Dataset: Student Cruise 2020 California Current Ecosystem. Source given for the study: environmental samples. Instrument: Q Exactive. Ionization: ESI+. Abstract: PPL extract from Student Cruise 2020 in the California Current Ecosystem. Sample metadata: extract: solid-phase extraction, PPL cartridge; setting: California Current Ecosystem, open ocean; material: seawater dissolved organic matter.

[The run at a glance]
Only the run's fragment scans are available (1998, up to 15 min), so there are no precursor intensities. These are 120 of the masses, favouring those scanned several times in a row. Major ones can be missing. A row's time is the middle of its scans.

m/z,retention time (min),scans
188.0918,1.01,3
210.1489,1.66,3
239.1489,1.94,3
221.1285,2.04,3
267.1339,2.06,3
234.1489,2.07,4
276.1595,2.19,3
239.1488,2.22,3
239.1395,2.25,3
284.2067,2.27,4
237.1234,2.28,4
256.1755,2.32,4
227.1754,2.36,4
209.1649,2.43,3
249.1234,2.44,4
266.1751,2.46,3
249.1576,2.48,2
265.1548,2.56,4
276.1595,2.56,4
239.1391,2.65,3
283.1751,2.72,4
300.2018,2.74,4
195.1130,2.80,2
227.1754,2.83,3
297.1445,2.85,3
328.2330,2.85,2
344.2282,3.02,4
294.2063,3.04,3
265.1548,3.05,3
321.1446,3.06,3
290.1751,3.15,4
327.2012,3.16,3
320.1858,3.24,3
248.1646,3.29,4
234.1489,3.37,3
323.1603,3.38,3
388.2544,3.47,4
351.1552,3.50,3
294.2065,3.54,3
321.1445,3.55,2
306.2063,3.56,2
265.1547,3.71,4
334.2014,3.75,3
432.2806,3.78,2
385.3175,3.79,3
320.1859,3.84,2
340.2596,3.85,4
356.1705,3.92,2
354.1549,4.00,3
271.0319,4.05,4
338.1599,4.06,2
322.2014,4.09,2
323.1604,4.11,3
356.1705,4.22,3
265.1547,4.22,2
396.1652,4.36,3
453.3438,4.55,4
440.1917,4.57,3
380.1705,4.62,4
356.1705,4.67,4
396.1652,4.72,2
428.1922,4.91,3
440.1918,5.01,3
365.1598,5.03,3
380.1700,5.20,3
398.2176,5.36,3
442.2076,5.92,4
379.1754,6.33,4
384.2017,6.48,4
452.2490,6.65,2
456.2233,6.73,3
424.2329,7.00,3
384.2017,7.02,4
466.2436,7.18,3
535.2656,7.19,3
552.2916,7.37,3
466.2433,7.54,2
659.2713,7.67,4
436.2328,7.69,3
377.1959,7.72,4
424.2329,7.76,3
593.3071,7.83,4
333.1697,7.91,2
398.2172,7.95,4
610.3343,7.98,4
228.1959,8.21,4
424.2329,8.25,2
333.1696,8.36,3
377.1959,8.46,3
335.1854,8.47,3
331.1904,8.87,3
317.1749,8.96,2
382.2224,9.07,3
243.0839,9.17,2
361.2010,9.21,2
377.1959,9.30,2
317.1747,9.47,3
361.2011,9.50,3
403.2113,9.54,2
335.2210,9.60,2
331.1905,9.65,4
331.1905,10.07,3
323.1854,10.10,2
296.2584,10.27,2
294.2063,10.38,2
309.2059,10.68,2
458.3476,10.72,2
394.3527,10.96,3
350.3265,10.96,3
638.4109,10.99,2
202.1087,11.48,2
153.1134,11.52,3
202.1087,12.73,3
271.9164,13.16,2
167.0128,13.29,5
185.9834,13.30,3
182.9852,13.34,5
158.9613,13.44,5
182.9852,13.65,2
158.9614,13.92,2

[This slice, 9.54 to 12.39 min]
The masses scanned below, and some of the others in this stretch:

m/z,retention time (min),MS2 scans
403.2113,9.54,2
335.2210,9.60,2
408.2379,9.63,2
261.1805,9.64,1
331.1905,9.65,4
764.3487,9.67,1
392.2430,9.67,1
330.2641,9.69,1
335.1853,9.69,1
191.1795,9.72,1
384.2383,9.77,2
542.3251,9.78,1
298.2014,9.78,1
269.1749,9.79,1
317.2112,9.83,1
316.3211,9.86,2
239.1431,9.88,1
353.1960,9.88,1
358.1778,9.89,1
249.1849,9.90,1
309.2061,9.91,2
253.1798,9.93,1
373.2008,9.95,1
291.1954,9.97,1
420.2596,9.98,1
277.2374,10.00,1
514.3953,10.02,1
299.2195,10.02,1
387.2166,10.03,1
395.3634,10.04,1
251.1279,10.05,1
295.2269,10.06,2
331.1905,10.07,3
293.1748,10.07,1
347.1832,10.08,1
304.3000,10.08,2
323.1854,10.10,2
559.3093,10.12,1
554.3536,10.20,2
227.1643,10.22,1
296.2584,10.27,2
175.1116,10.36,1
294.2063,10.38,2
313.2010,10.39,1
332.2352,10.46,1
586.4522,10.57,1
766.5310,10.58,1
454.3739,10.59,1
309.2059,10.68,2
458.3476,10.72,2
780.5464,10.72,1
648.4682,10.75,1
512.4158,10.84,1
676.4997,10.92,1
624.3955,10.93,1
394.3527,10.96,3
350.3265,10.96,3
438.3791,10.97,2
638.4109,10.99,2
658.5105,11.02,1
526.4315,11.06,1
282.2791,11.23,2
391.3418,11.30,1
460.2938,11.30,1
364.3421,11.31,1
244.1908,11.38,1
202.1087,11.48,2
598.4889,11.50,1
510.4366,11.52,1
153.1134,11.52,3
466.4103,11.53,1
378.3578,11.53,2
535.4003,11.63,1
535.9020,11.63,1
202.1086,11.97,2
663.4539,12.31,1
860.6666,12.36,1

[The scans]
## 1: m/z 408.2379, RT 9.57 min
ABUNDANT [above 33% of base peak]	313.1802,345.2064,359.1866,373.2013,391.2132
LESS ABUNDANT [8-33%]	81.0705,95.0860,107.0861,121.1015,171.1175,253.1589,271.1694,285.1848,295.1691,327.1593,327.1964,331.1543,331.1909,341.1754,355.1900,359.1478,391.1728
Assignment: Tentatively COc1c(C(C)C)c(O)c(O)c2c1C(OC)C1OC(=O)C23CCCC(C)(C)C13 or a related isomer (C22H30O6, [M+NH4]+).
Peak formulas, by exact mass: 391.2132 C22H31O6+ (NH3 lost) | 373.2013 C22H29O5+ (H2O + NH3 lost) | 359.1866 C21H27O5+ | 345.2064 C21H29O4+ (CH5NO2 lost) | 341.1754 C21H25O4+ | 331.1909 C20H27O4+ (C2H7NO2 lost) | 331.1543 C19H23O5+ | 327.1964 C21H27O3+ | 327.1593 C20H23O4+ | 313.1802 C20H25O3+ | 295.1691 C20H23O2+ | 285.1848 C19H25O2+ (C3H9NO4 lost) | 271.1694 C18H23O2+ (C4H11NO4 lost) | 171.1175 C13H15+ | 121.1015 C9H13+ | 107.0861 C8H11+ | 95.0860 C7H11+ | 81.0705 C6H9+

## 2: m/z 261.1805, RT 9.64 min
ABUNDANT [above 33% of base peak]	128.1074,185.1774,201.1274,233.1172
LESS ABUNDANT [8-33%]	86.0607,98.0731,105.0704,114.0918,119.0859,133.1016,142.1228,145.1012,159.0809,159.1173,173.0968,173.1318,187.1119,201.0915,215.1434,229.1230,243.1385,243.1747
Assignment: Ion formula C12H25N2O4+; adduct and structure open. This scan alone may not settle the call.

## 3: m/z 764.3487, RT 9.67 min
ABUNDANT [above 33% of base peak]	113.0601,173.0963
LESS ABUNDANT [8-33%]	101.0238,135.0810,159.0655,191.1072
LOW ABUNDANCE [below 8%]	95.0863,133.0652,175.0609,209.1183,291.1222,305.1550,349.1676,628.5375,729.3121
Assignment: Ion C38H54NO15+, likely [M+NH4]+ of C38H50O15; structure open.
Peak formulas, by exact mass: 729.3121 C38H49O14+ (H2O + NH3 lost) | 305.1550 C21H21O2+ | 209.1183 C12H17O3+ | 191.1072 C12H15O2+ | 175.0609 C7H11O5+ | 173.0963 C12H13O+ | 159.0655 C7H11O4+ | 135.0810 C9H11O+ | 133.0652 C9H9O+ | 113.0601 C6H9O2+ | 101.0238 C4H5O3+

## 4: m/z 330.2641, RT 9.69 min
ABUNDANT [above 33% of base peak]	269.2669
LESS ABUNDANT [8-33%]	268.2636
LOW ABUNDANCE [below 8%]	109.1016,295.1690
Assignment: Ion formula C18H36NO4+; adduct and structure open. This scan alone may not settle the call. Much of the strong signal is not assigned to this ion.

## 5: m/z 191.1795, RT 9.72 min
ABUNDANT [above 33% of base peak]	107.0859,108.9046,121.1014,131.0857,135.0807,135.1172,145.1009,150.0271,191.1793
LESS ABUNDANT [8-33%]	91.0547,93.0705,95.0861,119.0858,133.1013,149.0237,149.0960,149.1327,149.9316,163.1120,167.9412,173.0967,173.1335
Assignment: Ion formula C14H23+; adduct and structure open.

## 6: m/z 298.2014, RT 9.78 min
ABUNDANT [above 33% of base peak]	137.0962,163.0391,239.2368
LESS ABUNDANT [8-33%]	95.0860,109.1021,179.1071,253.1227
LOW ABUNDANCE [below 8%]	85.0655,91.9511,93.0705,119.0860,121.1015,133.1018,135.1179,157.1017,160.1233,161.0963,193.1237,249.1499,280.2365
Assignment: Ion C16H28NO4+, likely [M+NH4]+ of C16H24O4; structure open.
Peak formulas, by exact mass: 249.1499 C15H21O3+ | 193.1237 C12H17O2+ (C4H11NO2 lost) | 179.1071 C11H15O2+ (C5H13NO2 lost) | 163.0391 C9H7O3+ | 161.0963 C11H13O+ | 157.1017 C12H13+ | 137.0962 C9H13O+ (C7H15NO3 lost) | 135.1179 C10H15+ (C6H13NO4 lost) | 133.1018 C10H13+ (C6H15NO4 lost) | 121.1015 C9H13+ (C7H15NO4 lost) | 119.0860 C9H11+ (C7H17NO4 lost) | 109.1021 C8H13+ (C8H15NO4 lost) | 95.0860 C7H11+

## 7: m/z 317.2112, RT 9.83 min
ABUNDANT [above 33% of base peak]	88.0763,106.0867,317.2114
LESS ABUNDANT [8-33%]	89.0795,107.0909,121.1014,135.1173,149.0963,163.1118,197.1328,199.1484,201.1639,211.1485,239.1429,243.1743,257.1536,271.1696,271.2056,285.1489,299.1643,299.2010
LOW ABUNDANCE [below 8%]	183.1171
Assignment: Ion formula C20H29O3+; adduct and structure open.

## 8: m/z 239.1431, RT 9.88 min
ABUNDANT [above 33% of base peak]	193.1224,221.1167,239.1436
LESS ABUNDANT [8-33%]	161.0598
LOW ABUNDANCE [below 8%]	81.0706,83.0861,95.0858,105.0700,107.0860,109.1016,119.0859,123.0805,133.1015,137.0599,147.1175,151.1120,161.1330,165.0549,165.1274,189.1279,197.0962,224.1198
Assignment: Ion formula probably C17H19O+. This scan alone may not settle the call.

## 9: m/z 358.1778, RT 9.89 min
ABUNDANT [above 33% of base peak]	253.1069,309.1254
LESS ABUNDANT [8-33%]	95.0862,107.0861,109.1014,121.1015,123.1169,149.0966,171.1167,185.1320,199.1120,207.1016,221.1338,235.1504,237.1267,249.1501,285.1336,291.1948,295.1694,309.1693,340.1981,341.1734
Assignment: Candidate ion formulas, none certain: C17H29NO5P+ 0.50. Under C17H29NO5P+: fragment formulas: 309.1254 C16H22O4P+, 237.1267 C10H22O4P+, 199.1120 C14H15O+, 171.1167 C13H15+, 149.0966 C10H13O+, 123.1169 C9H15+, 121.1015 C9H13+, 109.1014 C8H13+, 107.0861 C8H11+, 95.0862 C7H11+. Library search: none.

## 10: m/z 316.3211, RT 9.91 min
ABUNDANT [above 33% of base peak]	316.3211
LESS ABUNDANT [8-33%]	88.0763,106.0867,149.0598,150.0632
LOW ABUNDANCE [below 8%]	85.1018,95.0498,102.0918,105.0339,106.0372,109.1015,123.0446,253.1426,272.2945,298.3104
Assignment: Ion formula C19H42NO2+; adduct and structure open.

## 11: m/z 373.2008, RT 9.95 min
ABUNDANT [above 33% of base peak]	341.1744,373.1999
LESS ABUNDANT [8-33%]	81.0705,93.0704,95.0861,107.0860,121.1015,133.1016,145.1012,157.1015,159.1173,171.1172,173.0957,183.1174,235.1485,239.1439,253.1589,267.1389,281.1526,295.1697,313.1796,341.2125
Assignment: Ion formula C22H29O5+; adduct and structure open.
Peak formulas, by exact mass: 373.1999 C22H29O5+ (precursor) | 313.1796 C20H25O3+ (C2H4O2 lost) | 295.1697 C20H23O2+ (C2H6O3 lost) | 267.1389 C18H19O2+ (C4H10O3 lost) | 253.1589 C18H21O+ (C4H8O4 lost) | 239.1439 C17H19O+ (C5H10O4 lost) | 235.1485 C18H19+ (C4H10O5 lost) | 183.1174 C14H15+ (C8H14O5 lost) | 173.0957 C12H13O+ | 171.1172 C13H15+ | 159.1173 C12H15+ | 157.1015 C12H13+ | 145.1012 C11H13+ | 133.1016 C10H13+ | 121.1015 C9H13+ | 107.0860 C8H11+ | 95.0861 C7H11+ | 93.0704 C7H9+ | 81.0705 C6H9+

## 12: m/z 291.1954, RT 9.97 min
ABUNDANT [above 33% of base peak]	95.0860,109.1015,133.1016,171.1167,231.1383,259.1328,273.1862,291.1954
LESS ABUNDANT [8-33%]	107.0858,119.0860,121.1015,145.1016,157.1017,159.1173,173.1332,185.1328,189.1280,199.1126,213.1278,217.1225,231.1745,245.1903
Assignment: Ion formula C18H27O3+; adduct and structure open. This scan alone may not settle the call.
Peak formulas, by exact mass: 291.1954 C18H27O3+ (precursor) | 273.1862 C18H25O2+ (H2O lost) | 245.1903 C17H25O+ (CH2O2 lost) | 231.1745 C16H23O+ (C2H4O2 lost) | 231.1383 C15H19O2+ (C3H8O lost) | 217.1225 C14H17O2+ (C4H10O lost) | 213.1278 C15H17O+ | 189.1280 C13H17O+ (C5H10O2 lost) | 185.1328 C14H17+ (C4H10O3 lost) | 173.1332 C13H17+ (C5H10O3 lost) | 171.1167 C13H15+ (C5H12O3 lost) | 159.1173 C12H15+ (C6H12O3 lost) | 157.1017 C12H13+ (C6H14O3 lost) | 145.1016 C11H13+ (C7H14O3 lost) | 133.1016 C10H13+ (C8H14O3 lost) | 121.1015 C9H13+ (C9H14O3 lost) | 119.0860 C9H11+ (C9H16O3 lost) | 109.1015 C8H13+ (C10H14O3 lost) | 107.0858 C8H11+ (C10H16O3 lost) | 95.0860 C7H11+ (C11H16O3 lost)
Candidates for C18H26O3 [M+H]+, with the chance of each: Inocoterone acetate, CCC1=C2CCC3(C)C(OC(C)=O)CCC3C2CCC1=O: 14% | COC(=O)C1(C)CCCC2(C)C(C=CC(C)=O)=CCCC12: 6% | 15,16-bisnor-13-oxo-8(17),11Elabdadien-19-oic acid, C=C1CCC2C(C)(C(=O)O)CCCC2(C)C1C=CC(C)=O: 5% | none of these: 75%

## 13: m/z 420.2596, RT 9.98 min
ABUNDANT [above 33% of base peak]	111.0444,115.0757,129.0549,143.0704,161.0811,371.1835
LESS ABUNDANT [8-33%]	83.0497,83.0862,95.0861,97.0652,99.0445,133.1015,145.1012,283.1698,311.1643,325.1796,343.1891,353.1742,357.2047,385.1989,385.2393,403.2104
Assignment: Ion formula probably C20H38NO8+.
Peak formulas, by exact mass: 161.0811 C7H13O4+ | 145.1012 C11H13+ | 143.0704 C7H11O3+ | 133.1015 C10H13+ | 129.0549 C6H9O3+ | 115.0757 C6H11O2+ | 111.0444 C6H7O2+ | 99.0445 C5H7O2+ | 97.0652 C6H9O+ | 95.0861 C7H11+ | 83.0862 C6H11+ | 83.0497 C5H7O+

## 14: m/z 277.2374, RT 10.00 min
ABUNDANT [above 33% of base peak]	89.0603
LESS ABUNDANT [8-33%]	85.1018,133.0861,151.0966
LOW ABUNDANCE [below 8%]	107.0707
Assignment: Likely 2-[2-(2-nonoxyethoxy)ethoxy]ethanol, CCCCCCCCCOCCOCCOCCO (C15H32O4, [M+H]+).
Peak formulas, by exact mass: 151.0966 C6H15O4+ (piece *OCCOCCOCCO) | 107.0707 C4H11O3+ (piece *OCCOCCO) | 85.1018 C6H13+ (piece *CCCCCC)
Candidates for C15H32O4 [M+H]+, with the chance of each: 2-[2-(2-nonoxyethoxy)ethoxy]ethanol, CCCCCCCCCOCCOCCOCCO: 74% | 2-[2-[2-(2-methyloctoxy)ethoxy]ethoxy]ethanol, CCCCCCC(C)COCCOCCOCCO: 3% | none of these: 23%

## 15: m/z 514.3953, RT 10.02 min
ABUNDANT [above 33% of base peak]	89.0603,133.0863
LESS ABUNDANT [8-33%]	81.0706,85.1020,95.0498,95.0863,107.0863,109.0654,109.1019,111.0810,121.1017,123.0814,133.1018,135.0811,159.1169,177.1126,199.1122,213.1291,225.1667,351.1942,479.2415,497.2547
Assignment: Ion formula probably C25H56NO9+. The call may need more than this one scan.
Peak formulas, by exact mass: 199.1122 C14H15O+ | 177.1126 C8H17O4+ | 159.1169 C12H15+ | 135.0811 C9H11O+ | 133.1018 C10H13+ | 133.0863 C6H13O3+ | 123.0814 C8H11O+ | 121.1017 C9H13+ | 111.0810 C7H11O+ | 109.1019 C8H13+ | 109.0654 C7H9O+ | 107.0863 C8H11+ | 95.0863 C7H11+ | 95.0498 C6H7O+ | 89.0603 C4H9O2+ | 85.1020 C6H13+ | 81.0706 C6H9+

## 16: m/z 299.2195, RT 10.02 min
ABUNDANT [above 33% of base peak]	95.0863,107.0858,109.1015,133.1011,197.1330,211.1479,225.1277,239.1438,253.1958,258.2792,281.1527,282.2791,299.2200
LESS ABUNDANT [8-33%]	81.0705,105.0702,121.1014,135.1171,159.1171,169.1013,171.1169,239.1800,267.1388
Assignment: Elutes with scan 14, and together they fit one molecule, C15H32O4, as [M+H]+ there and [M+Na]+ here. The ion is then C15H32NaO4+.

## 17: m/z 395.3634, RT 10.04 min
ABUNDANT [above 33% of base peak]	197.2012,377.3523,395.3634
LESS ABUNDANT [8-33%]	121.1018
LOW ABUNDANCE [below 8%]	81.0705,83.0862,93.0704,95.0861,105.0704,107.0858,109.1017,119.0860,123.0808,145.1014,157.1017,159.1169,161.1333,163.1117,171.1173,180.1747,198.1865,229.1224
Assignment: Ion formula probably C24H47N2O2+.
Peak formulas, by exact mass: 395.3634 C24H47N2O2+ (precursor) | 198.1865 C12H24NO+ (C12H23NO lost) | 197.2012 C12H25N2+ (C12H22O2 lost) | 180.1747 C12H22N+ | 171.1173 C13H15+ | 163.1117 C11H15O+ | 161.1333 C12H17+ | 159.1169 C12H15+ | 157.1017 C12H13+ | 145.1014 C11H13+ | 123.0808 C8H11O+ | 121.1018 C9H13+ | 119.0860 C9H11+ | 109.1017 C8H13+ | 107.0858 C8H11+ | 105.0704 C8H9+ | 95.0861 C7H11+ | 93.0704 C7H9+ | 83.0862 C6H11+ | 81.0705 C6H9+

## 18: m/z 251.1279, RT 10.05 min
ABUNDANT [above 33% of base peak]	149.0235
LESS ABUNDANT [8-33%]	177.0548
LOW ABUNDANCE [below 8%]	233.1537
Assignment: Ion C14H19O4+, likely [M+H]+ of C14H18O4; structure open. Likely class: Benzene and substituted derivatives.
Peak formulas, by exact mass: 177.0548 C10H9O3+ (C4H10O lost) | 149.0235 C8H5O3+ (C6H14O lost)

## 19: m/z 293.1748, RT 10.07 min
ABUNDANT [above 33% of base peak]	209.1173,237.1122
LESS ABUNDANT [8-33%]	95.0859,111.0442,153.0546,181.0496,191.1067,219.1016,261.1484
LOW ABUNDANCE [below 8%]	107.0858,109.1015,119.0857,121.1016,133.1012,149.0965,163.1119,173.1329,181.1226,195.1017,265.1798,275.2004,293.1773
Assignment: Ion C17H25O4+, likely [M+H]+ of C17H24O4; structure open.
Peak formulas, by exact mass: 293.1773 C17H25O4+ (precursor) | 265.1798 C16H25O3+ (CO lost) | 261.1484 C16H21O3+ (CH4O lost) | 237.1122 C13H17O4+ (C4H8 lost) | 219.1016 C13H15O3+ (C4H10O lost) | 209.1173 C12H17O3+ (C5H8O lost) | 195.1017 C11H15O3+ (C6H10O lost) | 191.1067 C12H15O2+ (C5H10O2 lost) | 181.1226 C11H17O2+ (C6H8O2 lost) | 181.0496 C9H9O4+ (C8H16 lost) | 173.1329 C13H17+ (C4H8O4 lost) | 163.1119 C11H15O+ (C6H10O3 lost) | 153.0546 C8H9O3+ (C9H16O lost) | 149.0965 C10H13O+ (C7H12O3 lost) | 133.1012 C10H13+ (C7H12O4 lost) | 121.1016 C9H13+ (C8H12O4 lost) | 119.0857 C9H11+ (C8H14O4 lost) | 111.0442 C6H7O2+ (C11H18O2 lost) | 109.1015 C8H13+ (C9H12O4 lost) | 107.0858 C8H11+ (C9H14O4 lost) | 95.0859 C7H11+ (C10H14O4 lost)

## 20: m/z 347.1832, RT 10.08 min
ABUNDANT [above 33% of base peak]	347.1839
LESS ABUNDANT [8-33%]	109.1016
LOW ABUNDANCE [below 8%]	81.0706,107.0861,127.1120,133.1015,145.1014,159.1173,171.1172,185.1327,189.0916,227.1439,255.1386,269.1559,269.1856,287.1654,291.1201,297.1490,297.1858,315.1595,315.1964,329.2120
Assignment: Ion C18H28NaO5+, likely [M+Na]+ of C18H28O5; structure open. This scan alone may not settle the call.
Peak formulas, by exact mass: 347.1839 C18H28NaO5+ (precursor) | 291.1201 C14H20NaO5+ (C4H8 lost) | 287.1654 C18H23O3+ | 255.1386 C17H19O2+ | 227.1439 C16H19O+ | 189.0916 C12H13O2+ | 185.1327 C14H17+ | 171.1172 C13H15+ | 159.1173 C12H15+ (C6H13NaO5 lost) | 145.1014 C11H13+ | 133.1015 C10H13+ | 127.1120 C8H15O+ | 109.1016 C8H13+ | 107.0861 C8H11+ | 81.0706 C6H9+

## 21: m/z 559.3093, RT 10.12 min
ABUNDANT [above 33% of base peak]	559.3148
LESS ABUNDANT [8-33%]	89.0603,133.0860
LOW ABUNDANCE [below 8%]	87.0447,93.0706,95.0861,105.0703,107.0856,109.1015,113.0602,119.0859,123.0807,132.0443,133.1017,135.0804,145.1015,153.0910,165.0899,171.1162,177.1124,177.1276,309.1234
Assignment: Low-mass fragments fit 145.1015 C11H13+, 133.1017 C10H13+, 133.0860 C6H13O3+, 123.0807 C8H11O+, 119.0859 C9H11+, 113.0602 C6H9O2+, 109.1015 C8H13+, 107.0856 C8H11+, 105.0703 C8H9+, 95.0861 C7H11+, 93.0706 C7H9+, 89.0603 C4H9O2+, 87.0447 C4H7O2+. Commonly read as 133.0860 (polyethylene glycol unit), 89.0603 (polyethylene glycol unit), though other structures fit. No confident formula. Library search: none.

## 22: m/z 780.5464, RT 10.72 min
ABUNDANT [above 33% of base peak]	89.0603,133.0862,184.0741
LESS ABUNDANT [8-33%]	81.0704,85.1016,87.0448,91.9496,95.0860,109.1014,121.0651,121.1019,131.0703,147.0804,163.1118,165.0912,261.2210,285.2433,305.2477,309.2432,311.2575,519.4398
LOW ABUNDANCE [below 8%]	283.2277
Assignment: Low-mass fragments fit 133.0862 C6H13O3+, 121.1019 C9H13+, 121.0651 C8H9O+, 109.1014 C8H13+, 95.0860 C7H11+, 89.0603 C4H9O2+, 87.0448 C4H7O2+, 85.1016 C6H13+, 81.0704 C6H9+. Commonly read as 133.0862 (polyethylene glycol unit), 89.0603 (polyethylene glycol unit), though other structures fit. No confident formula. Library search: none.

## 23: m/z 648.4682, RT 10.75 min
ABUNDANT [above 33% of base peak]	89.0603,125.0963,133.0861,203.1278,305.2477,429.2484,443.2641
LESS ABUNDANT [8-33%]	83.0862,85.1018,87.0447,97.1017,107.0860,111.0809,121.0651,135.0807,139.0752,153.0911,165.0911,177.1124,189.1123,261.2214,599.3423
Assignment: Ion C34H66NO10+, likely [M+NH4]+ of C34H62O10; structure open. Likely class: Phenol ethers.
Peak formulas, by exact mass: 305.2477 C20H33O2+ | 261.2214 C18H29O+ | 203.1278 C10H19O4+ | 189.1123 C9H17O4+ | 165.0911 C10H13O2+ | 153.0911 C9H13O2+ | 139.0752 C8H11O2+ | 135.0807 C9H11O+ | 125.0963 C8H13O+ | 121.0651 C8H9O+ | 111.0809 C7H11O+ | 107.0860 C8H11+ | 97.1017 C7H13+ | 87.0447 C4H7O2+ | 85.1018 C6H13+ | 83.0862 C6H11+

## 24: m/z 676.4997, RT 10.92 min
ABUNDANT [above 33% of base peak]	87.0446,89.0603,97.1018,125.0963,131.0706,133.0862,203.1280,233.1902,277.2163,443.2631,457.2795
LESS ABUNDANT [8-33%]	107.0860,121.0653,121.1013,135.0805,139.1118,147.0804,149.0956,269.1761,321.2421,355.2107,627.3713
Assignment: Ion C36H70NO10+, likely [M+NH4]+ of C36H66O10; structure open.
Peak formulas, by exact mass: 277.2163 C18H29O2+ | 269.1761 C15H25O4+ | 233.1902 C16H25O+ | 203.1280 C10H19O4+ | 149.0956 C10H13O+ | 147.0804 C10H11O+ | 139.1118 C9H15O+ | 135.0805 C9H11O+ | 131.0706 C6H11O3+ | 125.0963 C8H13O+ | 121.1013 C9H13+ | 121.0653 C8H9O+ | 107.0860 C8H11+ | 97.1018 C7H13+ | 87.0446 C4H7O2+
Candidates for C36H66O10 [M+NH4]+, with the chance of each: CCCCCCCCc1ccc(OCCOCCOCCOCCOCCOCCOCCOCCOCCOCCCC)cc1: 6% | CCCCOCCOCCOCCOCCOCCOCCOCCOCCOCCOc1ccc(C(C)(C)CC(C)(C)C)cc1 (in silico): 6% | CCCCCCCCCCCCc1ccc(OCCOCCOCCOCCOCCOCCOCCOCCOCCO)cc1: 4% | none of these: 84%

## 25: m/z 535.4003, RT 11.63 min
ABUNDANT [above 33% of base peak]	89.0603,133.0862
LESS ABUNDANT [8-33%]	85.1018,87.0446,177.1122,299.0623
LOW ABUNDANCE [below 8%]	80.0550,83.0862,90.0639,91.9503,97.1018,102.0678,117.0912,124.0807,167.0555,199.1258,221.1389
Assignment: Likely siloxane background ion. This scan alone may not settle the call.

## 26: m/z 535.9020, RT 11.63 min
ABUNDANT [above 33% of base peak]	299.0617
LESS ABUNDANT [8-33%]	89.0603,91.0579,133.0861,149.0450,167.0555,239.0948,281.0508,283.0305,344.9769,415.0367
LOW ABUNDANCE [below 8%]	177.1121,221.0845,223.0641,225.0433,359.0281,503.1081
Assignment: Low-mass fragments fit 149.0450 C5H9O5+, 133.0861 C6H13O3+, 89.0603 C4H9O2+. Commonly read as 89.0603 (polyethylene glycol unit), though other structures fit. No confident formula. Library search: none.

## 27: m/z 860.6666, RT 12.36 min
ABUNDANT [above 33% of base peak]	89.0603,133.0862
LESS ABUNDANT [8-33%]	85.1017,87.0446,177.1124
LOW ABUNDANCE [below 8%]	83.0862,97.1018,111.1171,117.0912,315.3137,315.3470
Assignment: Tentatively CCCCCCCCCCCCCCCCCCOCCOCCOCCOCCOCCOCCOCCOCCOCCOCCOCCOCCOCCO or a related isomer (C44H90O14, [M+NH4]+). Likely class: Organooxygen compounds.
Peak formulas, by exact mass: 177.1124 C8H17O4+ | 133.0862 C6H13O3+ | 117.0912 C6H13O2+ | 111.1171 C8H15+ | 97.1018 C7H13+ | 89.0603 C4H9O2+ | 87.0446 C4H7O2+ | 85.1017 C6H13+ | 83.0862 C6H11+

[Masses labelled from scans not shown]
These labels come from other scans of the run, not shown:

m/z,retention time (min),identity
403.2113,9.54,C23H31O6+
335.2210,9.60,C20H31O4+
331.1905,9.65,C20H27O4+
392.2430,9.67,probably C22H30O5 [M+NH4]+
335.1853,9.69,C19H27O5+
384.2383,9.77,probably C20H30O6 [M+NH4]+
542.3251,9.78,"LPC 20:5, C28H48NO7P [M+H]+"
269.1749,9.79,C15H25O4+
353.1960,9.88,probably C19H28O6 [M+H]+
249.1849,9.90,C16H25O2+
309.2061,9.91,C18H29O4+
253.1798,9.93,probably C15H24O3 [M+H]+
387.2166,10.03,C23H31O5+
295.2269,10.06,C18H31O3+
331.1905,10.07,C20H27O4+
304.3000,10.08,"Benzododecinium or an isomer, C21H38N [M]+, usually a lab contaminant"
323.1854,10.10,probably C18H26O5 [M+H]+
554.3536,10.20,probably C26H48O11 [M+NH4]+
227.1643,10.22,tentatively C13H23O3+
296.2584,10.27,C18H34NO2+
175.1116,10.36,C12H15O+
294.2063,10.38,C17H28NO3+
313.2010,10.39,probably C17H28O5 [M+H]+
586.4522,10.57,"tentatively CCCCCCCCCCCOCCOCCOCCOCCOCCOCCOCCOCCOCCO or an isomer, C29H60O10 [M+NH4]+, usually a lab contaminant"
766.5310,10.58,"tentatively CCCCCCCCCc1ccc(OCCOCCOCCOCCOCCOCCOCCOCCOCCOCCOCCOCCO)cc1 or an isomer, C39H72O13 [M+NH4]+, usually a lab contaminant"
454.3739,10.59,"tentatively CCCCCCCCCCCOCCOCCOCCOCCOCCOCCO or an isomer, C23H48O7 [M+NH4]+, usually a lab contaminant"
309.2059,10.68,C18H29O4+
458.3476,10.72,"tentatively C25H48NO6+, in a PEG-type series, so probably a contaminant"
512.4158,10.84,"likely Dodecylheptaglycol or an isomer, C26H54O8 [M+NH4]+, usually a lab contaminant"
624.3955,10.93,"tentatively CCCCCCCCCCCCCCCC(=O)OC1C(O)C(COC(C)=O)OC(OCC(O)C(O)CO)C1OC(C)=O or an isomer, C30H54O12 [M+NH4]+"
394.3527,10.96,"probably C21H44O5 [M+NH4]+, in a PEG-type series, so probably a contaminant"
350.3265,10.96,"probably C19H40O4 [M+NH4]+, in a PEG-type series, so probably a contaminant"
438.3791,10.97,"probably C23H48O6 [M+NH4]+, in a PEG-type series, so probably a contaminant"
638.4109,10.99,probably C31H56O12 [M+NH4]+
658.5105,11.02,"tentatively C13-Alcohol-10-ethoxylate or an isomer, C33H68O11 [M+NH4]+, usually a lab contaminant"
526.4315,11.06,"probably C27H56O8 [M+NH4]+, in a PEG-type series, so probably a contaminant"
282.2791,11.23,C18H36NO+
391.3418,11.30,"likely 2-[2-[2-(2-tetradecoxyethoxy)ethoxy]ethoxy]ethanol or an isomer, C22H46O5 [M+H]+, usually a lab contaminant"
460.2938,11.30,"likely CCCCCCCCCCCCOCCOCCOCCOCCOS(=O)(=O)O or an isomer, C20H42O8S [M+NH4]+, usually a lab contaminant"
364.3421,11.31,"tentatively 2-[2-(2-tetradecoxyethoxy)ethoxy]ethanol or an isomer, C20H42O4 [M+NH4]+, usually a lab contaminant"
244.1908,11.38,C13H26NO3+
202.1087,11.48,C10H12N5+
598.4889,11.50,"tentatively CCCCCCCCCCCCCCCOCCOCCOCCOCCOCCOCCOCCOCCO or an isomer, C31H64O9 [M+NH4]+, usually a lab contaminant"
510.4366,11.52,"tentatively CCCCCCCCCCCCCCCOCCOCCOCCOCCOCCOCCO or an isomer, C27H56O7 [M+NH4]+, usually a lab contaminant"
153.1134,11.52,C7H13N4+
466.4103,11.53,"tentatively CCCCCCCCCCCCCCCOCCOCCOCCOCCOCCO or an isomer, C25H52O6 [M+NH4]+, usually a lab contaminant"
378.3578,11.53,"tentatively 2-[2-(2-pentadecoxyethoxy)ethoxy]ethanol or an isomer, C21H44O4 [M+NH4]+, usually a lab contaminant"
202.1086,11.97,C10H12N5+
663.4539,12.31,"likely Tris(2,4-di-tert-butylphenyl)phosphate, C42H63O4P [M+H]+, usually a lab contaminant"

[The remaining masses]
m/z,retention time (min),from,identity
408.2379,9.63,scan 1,"tentatively COc1c(C(C)C)c(O)c(O)c2c1C(OC)C1OC(=O)C23CCCC(C)(C)C13 or an isomer, C22H30O6 [M+NH4]+"
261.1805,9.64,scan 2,probably C12H25N2O4+
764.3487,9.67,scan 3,probably C38H50O15 [M+NH4]+
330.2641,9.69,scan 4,probably C18H36NO4+ (the spectrum may be mixed)
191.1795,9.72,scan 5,probably C14H23+
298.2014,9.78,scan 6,probably C16H24O4 [M+NH4]+
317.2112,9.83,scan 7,probably C20H29O3+
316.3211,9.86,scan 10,probably C19H42NO2+
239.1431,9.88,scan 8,tentatively C17H19O+
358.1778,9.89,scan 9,unknown
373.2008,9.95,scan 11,C22H29O5+
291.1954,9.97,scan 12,probably C18H27O3+
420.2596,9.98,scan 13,tentatively C20H38NO8+
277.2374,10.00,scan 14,"likely 2-[2-(2-nonoxyethoxy)ethoxy]ethanol, C15H32O4 [M+H]+, usually a lab contaminant"
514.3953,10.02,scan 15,tentatively C25H56NO9+
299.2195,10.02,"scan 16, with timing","probably [M+Na]+ of the molecule that gives 277.2374 (likely 2-[2-(2-nonoxyethoxy)ethoxy]ethanol), usually a lab contaminant"
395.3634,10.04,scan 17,tentatively C24H47N2O2+
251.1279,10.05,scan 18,probably C14H18O4 [M+H]+
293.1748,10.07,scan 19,probably C17H24O4 [M+H]+
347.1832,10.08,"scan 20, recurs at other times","probably C18H28O5 [M+Na]+ (perhaps background, or a peak's tail)"
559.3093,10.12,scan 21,unknown
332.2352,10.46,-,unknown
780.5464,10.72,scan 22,unknown
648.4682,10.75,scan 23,probably C34H62O10 [M+NH4]+
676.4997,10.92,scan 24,probably C36H66O10 [M+NH4]+
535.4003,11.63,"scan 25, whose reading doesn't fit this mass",unknown
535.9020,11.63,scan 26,unknown
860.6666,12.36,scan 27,"tentatively CCCCCCCCCCCCCCCCCCOCCOCCOCCOCCOCCOCCOCCOCCOCCOCCOCCOCCOCCO or an isomer, C44H90O14 [M+NH4]+, usually a lab contaminant"

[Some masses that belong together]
- At 10.00 min, 2 masses probably come from one molecule, likely 2-[2-(2-nonoxyethoxy)ethoxy]ethanol (C15H32O4), usually a lab contaminant: 277.2374 [M+H]+ and 299.2195 [M+Na]+.